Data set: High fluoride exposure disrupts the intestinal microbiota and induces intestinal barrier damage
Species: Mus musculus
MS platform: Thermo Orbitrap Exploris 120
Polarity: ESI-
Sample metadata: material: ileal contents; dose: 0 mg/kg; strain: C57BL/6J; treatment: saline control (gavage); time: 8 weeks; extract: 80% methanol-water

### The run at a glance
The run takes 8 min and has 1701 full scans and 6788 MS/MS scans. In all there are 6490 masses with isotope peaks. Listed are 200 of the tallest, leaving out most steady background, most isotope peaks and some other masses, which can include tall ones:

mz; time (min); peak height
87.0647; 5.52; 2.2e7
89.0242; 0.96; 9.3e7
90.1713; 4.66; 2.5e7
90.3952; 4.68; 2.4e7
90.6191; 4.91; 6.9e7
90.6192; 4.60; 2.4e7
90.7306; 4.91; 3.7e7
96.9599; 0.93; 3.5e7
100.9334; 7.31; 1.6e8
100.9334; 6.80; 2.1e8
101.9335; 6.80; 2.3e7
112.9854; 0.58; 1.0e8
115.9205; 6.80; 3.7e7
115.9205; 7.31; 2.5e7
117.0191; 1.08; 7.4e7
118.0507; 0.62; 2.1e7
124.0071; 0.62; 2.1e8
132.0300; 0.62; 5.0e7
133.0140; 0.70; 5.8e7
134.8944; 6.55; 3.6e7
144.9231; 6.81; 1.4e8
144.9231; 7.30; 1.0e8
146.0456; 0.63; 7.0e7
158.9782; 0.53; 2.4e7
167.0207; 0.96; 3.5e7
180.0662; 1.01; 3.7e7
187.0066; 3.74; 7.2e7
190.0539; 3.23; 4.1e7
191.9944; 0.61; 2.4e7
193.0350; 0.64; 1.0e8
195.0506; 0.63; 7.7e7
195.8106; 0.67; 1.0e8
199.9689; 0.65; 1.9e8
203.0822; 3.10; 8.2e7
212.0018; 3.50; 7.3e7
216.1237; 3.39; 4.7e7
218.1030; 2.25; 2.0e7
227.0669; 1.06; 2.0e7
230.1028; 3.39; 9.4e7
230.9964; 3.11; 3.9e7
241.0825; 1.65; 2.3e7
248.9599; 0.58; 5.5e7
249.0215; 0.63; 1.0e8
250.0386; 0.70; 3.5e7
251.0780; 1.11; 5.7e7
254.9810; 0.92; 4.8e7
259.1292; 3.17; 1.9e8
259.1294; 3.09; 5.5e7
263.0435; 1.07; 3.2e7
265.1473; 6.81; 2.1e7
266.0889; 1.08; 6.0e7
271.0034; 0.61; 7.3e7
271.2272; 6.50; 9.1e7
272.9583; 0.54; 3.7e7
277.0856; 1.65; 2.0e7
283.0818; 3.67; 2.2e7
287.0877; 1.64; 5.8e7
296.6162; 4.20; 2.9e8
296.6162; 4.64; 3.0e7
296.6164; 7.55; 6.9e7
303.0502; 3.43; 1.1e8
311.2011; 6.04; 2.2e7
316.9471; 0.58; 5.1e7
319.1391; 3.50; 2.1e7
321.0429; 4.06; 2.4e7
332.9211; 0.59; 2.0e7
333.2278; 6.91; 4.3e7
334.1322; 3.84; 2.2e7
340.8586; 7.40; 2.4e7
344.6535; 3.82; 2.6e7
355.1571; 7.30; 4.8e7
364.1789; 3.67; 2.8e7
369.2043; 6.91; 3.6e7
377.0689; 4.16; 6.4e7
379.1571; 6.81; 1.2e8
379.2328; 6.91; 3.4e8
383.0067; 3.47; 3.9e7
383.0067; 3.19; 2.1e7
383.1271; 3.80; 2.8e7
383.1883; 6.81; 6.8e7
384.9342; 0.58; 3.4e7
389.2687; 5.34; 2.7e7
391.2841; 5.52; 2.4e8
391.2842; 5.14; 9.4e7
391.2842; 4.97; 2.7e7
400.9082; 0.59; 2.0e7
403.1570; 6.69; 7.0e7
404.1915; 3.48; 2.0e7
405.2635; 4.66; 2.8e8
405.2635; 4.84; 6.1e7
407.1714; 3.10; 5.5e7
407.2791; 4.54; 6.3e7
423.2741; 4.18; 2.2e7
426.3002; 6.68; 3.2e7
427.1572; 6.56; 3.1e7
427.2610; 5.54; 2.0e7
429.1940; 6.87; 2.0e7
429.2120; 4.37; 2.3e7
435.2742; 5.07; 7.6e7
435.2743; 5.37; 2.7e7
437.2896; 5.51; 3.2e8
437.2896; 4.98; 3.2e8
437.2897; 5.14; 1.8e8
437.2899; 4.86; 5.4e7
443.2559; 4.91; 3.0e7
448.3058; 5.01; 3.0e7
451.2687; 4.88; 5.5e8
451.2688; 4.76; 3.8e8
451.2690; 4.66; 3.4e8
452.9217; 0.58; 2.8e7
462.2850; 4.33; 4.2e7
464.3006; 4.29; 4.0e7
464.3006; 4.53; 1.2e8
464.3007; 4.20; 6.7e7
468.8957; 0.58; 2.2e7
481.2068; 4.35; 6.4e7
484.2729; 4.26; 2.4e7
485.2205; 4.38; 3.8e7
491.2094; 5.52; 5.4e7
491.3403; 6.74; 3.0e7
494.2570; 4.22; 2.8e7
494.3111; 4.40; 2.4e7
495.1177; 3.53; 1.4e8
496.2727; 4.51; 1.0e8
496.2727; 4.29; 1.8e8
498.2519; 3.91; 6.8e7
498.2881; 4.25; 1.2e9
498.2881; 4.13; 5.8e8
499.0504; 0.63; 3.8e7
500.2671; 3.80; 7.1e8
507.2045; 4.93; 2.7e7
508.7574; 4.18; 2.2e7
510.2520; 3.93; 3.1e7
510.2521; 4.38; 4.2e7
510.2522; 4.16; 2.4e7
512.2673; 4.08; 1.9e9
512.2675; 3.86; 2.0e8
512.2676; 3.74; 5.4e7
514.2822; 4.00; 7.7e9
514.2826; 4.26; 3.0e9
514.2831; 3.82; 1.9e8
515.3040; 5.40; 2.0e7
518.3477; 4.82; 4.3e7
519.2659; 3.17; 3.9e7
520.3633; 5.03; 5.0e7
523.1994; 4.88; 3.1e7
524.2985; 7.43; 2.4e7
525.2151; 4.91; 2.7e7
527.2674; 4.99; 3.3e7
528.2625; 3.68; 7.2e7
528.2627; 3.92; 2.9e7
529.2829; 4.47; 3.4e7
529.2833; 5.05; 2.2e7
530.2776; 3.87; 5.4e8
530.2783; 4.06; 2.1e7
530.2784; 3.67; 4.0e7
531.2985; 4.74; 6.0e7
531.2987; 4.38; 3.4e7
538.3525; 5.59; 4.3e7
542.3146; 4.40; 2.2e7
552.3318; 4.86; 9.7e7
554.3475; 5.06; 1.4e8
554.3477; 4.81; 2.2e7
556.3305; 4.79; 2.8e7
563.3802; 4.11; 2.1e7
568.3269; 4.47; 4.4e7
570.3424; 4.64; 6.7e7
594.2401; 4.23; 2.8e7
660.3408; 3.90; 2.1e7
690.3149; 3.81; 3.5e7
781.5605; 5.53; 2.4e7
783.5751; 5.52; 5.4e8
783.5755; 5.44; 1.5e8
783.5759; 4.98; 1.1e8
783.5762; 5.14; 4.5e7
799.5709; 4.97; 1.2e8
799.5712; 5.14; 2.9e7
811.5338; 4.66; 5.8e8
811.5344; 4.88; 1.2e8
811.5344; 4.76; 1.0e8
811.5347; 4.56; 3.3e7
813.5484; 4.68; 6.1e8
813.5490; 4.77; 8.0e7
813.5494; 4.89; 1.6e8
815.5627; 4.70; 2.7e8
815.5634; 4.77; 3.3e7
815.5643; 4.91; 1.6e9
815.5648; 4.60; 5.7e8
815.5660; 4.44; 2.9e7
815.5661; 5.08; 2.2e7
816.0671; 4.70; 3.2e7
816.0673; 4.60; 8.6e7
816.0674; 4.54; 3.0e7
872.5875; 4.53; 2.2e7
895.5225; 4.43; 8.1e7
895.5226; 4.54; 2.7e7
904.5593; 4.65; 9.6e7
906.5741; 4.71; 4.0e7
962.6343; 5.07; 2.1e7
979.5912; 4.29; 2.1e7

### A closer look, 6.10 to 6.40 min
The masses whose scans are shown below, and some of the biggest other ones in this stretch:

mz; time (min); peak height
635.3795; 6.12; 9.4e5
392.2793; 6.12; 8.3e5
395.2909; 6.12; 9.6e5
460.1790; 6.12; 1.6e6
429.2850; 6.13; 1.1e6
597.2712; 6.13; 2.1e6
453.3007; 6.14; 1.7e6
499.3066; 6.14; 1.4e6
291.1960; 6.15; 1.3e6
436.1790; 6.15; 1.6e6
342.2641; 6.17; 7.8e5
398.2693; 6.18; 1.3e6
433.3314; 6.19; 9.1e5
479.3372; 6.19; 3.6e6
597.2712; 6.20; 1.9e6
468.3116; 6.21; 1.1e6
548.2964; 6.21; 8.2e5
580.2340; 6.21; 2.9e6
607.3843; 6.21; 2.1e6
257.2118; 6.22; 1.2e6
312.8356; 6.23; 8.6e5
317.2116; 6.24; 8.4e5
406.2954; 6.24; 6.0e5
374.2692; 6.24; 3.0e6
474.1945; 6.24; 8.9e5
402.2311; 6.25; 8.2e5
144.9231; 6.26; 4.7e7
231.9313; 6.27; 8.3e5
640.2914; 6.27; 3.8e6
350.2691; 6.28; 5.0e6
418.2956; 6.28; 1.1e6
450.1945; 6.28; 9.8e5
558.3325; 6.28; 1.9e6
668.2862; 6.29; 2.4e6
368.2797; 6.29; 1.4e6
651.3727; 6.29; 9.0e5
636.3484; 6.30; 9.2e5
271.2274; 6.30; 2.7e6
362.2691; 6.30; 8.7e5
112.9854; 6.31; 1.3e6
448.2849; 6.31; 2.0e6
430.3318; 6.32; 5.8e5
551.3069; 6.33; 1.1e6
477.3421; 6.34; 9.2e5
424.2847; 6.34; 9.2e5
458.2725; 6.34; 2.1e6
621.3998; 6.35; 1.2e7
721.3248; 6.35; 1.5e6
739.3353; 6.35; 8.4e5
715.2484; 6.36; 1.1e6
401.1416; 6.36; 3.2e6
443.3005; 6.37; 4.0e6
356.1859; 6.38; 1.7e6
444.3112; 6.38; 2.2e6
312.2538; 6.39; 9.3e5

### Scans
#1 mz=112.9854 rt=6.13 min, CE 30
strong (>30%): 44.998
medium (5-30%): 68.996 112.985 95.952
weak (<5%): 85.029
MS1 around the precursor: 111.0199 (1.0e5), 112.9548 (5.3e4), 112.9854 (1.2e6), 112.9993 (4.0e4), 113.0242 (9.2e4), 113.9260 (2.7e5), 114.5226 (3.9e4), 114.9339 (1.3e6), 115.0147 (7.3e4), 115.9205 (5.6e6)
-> The ion is C2F3O2-. Some main peaks are unassigned, so the spectrum may be mixed.

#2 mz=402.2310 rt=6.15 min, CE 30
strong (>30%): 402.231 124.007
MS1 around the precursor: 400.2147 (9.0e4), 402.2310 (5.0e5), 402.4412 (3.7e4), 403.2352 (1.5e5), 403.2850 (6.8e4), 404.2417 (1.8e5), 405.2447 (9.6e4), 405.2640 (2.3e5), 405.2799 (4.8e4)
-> Best ion formula, uncertain: C20H36NO5S-. This scan alone may not settle the call. Estimated probability 0.80.
Peak assignments:
  m/z 124.007 C2H6NO3S-
  m/z 402.231 precursor

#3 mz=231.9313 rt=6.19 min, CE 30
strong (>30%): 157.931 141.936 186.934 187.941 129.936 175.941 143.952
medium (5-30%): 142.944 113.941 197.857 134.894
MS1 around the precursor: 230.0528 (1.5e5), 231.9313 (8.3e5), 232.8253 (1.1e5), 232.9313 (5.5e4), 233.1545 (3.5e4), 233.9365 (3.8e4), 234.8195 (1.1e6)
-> Likely inorganic or metal-containing ion. Estimated probability 0.80.

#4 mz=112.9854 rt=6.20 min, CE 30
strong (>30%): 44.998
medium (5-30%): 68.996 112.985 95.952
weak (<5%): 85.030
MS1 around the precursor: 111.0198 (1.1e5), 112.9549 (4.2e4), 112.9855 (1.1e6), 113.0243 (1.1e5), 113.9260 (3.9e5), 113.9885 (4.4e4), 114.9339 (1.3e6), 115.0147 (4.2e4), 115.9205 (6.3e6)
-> The ion is C2F3O2-. Some main peaks are unassigned, so the spectrum may be mixed.

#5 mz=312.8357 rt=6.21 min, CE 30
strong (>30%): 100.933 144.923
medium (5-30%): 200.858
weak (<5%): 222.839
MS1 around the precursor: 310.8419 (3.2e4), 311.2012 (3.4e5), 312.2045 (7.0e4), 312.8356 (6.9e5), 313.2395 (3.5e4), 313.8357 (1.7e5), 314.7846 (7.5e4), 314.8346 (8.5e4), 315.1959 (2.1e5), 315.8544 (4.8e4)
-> Likely inorganic or metal-containing ion. Estimated probability 0.80.

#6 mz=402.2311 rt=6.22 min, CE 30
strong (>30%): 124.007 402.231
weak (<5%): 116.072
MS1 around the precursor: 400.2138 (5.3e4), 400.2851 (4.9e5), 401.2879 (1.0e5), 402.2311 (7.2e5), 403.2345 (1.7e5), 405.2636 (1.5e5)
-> Best ion formula, uncertain: C20H36NO5S-. Estimated probability 0.83.
Peak assignments:
  m/z 116.072 C5H10NO2-
  m/z 124.007 C2H6NO3S-
  m/z 402.231 precursor

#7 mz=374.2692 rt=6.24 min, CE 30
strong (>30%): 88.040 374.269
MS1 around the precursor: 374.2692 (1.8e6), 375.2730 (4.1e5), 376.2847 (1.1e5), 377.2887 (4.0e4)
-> Likely formula C23H37NO3 ([M-H]-, ion C23H36NO3-). Estimated probability 0.81. Likely class: Carboxylic acids and derivatives.
Peak assignments:
  m/z 88.040 C3H6NO2-
  m/z 374.269 precursor

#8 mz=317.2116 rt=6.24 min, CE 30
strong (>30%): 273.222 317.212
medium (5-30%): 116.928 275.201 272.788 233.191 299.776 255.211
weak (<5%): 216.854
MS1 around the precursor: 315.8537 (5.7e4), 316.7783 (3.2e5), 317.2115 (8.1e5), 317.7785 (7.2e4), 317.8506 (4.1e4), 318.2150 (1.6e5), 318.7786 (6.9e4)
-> Likely formula C20H30O3 ([M-H]-, ion C20H29O3-). Estimated probability 0.88.
Structure candidates for C20H30O3 [M-H]-, most likely first:
  0.13 Isosteviol, CC12CCC3C(CCC4C(C)(C(=O)O)CCCC34C)(CC1=O)C2
  0.87 not listed
Peak assignments:
  m/z 233.191 C16H25O-
  m/z 255.211 C19H27-
  m/z 273.222 C19H29O-
  m/z 275.201 C18H27O2-
  m/z 317.212 precursor

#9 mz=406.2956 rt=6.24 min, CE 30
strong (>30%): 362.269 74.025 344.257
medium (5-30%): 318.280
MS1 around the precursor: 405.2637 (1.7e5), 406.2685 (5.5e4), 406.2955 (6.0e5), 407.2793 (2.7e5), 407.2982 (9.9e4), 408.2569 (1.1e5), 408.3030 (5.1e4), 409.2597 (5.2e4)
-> Likely formula C24H41NO4 ([M-H]-, ion C24H40NO4-). Estimated probability 0.99. Likely class: Carboxylic acids and derivatives.
Peak assignments:
  m/z 74.025 C2H4NO2-
  m/z 318.280 C21H36NO-
  m/z 362.269 C22H36NO3-

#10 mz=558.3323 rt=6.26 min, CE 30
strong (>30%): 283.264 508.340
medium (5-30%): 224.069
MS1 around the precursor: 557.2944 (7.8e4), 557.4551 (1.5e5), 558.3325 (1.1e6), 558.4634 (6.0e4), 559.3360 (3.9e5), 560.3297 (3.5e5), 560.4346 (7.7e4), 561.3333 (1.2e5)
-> Likely the lipid LPC 18:0 (C26H54NO7P, [M+Cl]-). Estimated probability 0.86.
Peak assignments:
  m/z 283.264 C18H35O2-

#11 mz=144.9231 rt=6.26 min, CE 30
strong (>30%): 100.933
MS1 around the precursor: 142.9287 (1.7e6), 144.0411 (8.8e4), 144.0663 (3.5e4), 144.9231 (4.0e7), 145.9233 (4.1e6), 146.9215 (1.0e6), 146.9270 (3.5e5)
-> Likely inorganic or metal-containing ion. This scan alone may not settle the call. Estimated probability 0.78.

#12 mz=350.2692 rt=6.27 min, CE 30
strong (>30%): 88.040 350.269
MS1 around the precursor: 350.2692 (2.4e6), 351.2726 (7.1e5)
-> Likely the lipid FA 18:2 amide of alanine (C21H37NO3, [M-H]-). This scan alone may not settle the call. Estimated probability 0.76.
Peak assignments:
  m/z 88.040 C3H6NO2-
  m/z 350.269 precursor

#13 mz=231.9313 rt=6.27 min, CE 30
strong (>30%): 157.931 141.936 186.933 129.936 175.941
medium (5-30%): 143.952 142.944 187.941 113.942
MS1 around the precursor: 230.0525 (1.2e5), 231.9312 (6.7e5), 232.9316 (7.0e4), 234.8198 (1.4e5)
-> Likely inorganic or metal-containing ion. Estimated probability 0.80.

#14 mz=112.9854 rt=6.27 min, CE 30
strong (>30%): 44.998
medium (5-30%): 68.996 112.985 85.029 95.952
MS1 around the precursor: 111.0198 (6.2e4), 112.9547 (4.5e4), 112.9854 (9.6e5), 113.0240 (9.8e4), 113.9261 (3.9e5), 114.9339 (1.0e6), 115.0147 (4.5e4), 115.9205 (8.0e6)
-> The ion is C2F3O2-. Some main peaks are unassigned, so the spectrum may be mixed.

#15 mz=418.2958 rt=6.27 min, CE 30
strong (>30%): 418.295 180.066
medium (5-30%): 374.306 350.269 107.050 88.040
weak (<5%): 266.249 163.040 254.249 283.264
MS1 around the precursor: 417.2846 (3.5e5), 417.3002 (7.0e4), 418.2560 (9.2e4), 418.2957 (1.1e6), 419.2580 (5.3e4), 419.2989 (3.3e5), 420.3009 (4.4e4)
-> Likely Tyr-C16:0, CCCCCCCCCCCCCCCC(=O)NC(Cc1ccc(O)cc1)C(=O)O or a close isomer (C25H41NO4, [M-H]-). Estimated probability 0.82. Likely class: Carboxylic acids and derivatives.
Peak assignments:
  m/z 88.040 C3H6NO2-
  m/z 107.050 C7H7O-
  m/z 163.040 C9H7O3-
  m/z 180.066 C9H10NO3-
  m/z 254.249 C16H32NO-
  m/z 266.249 C17H32NO-
  m/z 283.264 C18H35O2-
  m/z 350.269 C21H36NO3-
  m/z 374.306 C24H40NO2-
  m/z 418.295 precursor

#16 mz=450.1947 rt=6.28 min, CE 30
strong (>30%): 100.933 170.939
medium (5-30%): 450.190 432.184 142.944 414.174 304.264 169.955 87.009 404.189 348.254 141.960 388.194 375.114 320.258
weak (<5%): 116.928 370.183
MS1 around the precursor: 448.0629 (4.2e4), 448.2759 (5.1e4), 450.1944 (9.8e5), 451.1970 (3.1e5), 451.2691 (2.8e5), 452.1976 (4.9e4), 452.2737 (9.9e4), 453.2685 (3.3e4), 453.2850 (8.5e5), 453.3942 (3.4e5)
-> Mass differences fit H2O to 432.184, 2 H2O to 414.174, CH2O2 to 404.189.

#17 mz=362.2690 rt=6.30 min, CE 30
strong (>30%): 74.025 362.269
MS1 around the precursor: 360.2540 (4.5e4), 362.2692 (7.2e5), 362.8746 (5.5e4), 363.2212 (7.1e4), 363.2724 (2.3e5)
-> Best ion formula, uncertain: C22H36NO3-. Estimated probability 0.54.
Peak assignments:
  m/z 74.025 C2H4NO2-
  m/z 362.269 precursor

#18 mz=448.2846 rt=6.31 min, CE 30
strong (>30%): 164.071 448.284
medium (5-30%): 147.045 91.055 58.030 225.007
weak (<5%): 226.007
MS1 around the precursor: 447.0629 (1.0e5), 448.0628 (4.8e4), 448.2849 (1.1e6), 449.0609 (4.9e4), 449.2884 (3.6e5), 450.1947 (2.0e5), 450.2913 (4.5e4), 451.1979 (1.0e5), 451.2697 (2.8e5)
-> Likely the lipid FA 20:5 amide of phenylalanine (C29H39NO3, [M-H]-). Estimated probability 0.77.
Peak assignments:
  m/z 58.030 C2H4NO-
  m/z 91.055 C7H7-
  m/z 147.045 C9H7O2-
  m/z 164.071 C9H10NO2-
  m/z 448.284 precursor

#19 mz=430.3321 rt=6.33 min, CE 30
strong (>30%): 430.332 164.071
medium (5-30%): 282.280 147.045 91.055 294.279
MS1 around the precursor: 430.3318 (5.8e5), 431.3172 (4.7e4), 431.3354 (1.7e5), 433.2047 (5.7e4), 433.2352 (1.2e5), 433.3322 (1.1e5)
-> Likely N-Stearoyl phenylalanine, CCCCCCCCCCCCCCCCCC(=O)NC(Cc1ccccc1)C(=O)O or a close isomer (C27H45NO3, [M-H]-). Estimated probability 0.78. Likely class: Carboxylic acids and derivatives.
Peak assignments:
  m/z 91.055 C7H7-
  m/z 147.045 C9H7O2-
  m/z 164.071 C9H10NO2-
  m/z 282.280 C18H36NO-
  m/z 294.279 C19H36NO-
  m/z 430.332 precursor

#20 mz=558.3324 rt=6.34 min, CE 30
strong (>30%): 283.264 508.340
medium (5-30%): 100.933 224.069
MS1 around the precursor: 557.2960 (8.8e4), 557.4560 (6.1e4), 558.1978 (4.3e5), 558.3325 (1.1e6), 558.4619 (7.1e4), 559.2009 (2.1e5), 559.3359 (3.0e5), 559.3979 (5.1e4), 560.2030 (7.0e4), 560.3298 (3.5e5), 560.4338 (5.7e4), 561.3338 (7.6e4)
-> Likely the lipid LPC 18:0 (C26H54NO7P, [M+Cl]-). Estimated probability 0.85.
Peak assignments:
  m/z 283.264 C18H35O2-

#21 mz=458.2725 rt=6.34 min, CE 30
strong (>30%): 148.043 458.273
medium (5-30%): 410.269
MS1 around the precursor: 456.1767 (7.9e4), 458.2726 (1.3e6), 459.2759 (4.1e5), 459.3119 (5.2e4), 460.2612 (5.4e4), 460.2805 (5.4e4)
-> Likely formula C27H41NO3S ([M-H]-, ion C27H40NO3S-). Estimated probability 0.84. Likely class: Carboxylic acids and derivatives.
Peak assignments:
  m/z 148.043 C5H10NO2S-
  m/z 410.269 C26H36NO3-
  m/z 458.273 precursor

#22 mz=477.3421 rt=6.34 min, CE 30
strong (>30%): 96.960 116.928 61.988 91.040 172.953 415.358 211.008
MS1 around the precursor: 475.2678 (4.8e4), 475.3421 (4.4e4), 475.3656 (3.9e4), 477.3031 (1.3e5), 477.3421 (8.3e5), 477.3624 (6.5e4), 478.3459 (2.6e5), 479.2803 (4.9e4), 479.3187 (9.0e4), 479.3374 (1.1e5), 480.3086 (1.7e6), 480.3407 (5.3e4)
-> Best ion formula, uncertain: C25H49O8-. This scan alone may not settle the call.

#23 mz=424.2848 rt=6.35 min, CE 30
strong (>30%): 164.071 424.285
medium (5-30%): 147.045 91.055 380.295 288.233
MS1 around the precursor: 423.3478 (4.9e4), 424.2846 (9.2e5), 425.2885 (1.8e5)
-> Tentatively the lipid FA 18:3 amide of phenylalanine (C27H39NO3, [M-H]-). Estimated probability 0.60.
Peak assignments:
  m/z 91.055 C7H7-
  m/z 147.045 C9H7O2-
  m/z 164.071 C9H10NO2-
  m/z 288.233 C19H30NO-
  m/z 380.295 C26H38NO-
  m/z 424.285 precursor

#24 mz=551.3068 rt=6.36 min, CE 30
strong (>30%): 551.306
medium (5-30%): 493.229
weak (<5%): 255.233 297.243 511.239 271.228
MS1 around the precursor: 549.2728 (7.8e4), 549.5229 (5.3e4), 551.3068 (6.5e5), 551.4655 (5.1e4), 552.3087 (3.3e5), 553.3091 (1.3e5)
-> Tentative formulas, best first: C26H47O12-, score 0.78. Assuming C26H47O12-: peaks explained: 493.229 C22H37O12-, 297.243 C18H33O3-, 271.228 C16H31O3-, 255.233 C16H31O2-.

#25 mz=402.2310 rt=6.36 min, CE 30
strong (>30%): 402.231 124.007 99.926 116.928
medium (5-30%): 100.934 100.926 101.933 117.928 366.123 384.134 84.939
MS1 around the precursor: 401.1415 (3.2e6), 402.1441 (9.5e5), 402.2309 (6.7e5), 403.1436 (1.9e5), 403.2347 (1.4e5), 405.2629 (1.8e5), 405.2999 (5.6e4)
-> Best ion formula, uncertain: C20H36NO5S-. This scan alone may not settle the call. The spectrum may be mixed.

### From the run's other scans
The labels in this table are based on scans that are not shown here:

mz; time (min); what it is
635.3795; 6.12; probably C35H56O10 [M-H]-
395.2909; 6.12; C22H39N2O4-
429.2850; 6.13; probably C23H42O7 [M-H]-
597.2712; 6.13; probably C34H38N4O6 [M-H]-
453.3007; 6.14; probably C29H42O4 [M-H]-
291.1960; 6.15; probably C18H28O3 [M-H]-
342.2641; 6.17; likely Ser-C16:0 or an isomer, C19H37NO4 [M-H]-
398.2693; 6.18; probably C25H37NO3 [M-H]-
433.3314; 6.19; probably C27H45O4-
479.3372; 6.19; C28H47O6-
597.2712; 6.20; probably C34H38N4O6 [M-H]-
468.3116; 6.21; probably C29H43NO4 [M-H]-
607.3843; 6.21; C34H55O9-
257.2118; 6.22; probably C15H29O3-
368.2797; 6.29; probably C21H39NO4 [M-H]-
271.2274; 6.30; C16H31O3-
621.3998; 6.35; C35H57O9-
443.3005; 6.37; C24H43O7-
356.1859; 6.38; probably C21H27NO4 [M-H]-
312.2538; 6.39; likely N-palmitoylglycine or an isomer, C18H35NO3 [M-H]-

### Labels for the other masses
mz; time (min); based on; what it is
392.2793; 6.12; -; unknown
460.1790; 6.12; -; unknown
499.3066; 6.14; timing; probably [M+HCOO]- of the molecule that gives 453.3007 (C29H42O4)
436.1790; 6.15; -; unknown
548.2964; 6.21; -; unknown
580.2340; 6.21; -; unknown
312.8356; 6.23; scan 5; probably an inorganic or metal-containing ion
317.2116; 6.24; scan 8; probably C20H30O3 [M-H]-
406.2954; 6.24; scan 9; probably C24H41NO4 [M-H]-
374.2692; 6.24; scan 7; probably C23H37NO3 [M-H]-
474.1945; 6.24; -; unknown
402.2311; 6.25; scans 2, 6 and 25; tentatively C20H36NO5S-
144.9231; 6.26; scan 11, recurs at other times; probably an inorganic or metal-containing ion (perhaps background, or a peak's tail)
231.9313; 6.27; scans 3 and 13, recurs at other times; probably an inorganic or metal-containing ion (perhaps background, or a peak's tail)
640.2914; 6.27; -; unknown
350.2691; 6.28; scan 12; likely FA 18:2 amide of alanine, C21H37NO3 [M-H]-
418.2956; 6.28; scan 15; likely Tyr-C16:0 or an isomer, C25H41NO4 [M-H]-
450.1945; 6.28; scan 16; unknown
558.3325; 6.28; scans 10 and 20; likely LPC 18:0, C26H54NO7P [M+Cl]-
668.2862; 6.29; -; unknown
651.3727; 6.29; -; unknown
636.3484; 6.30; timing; probably [M+CF3COO]- of the molecule that gives 558.3325 (likely LPC 18:0)
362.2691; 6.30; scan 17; tentatively C22H36NO3-
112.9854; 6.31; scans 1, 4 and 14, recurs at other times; probably C2F3O2- (the spectrum may be mixed) (perhaps background, or a peak's tail)
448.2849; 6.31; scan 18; likely FA 20:5 amide of phenylalanine, C29H39NO3 [M-H]-
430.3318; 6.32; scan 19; likely N-Stearoyl phenylalanine or an isomer, C27H45NO3 [M-H]-
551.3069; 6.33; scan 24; unknown
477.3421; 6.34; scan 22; tentatively C25H49O8-
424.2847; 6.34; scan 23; tentatively FA 18:3 amide of phenylalanine, C27H39NO3 [M-H]-
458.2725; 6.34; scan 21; probably C27H41NO3S [M-H]-
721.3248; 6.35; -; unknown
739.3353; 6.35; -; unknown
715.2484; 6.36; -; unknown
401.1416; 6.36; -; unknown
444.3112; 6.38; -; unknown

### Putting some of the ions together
- At 6.14 min, 2 masses probably come from one molecule, C29H42O4: 453.3007 [M-H]- and 499.3066 [M+HCOO]-.
- At 6.28 min, 2 masses probably come from one molecule, likely LPC 18:0 (C26H54NO7P): 558.3325 [M+Cl]- and 636.3484 [M+CF3COO]-.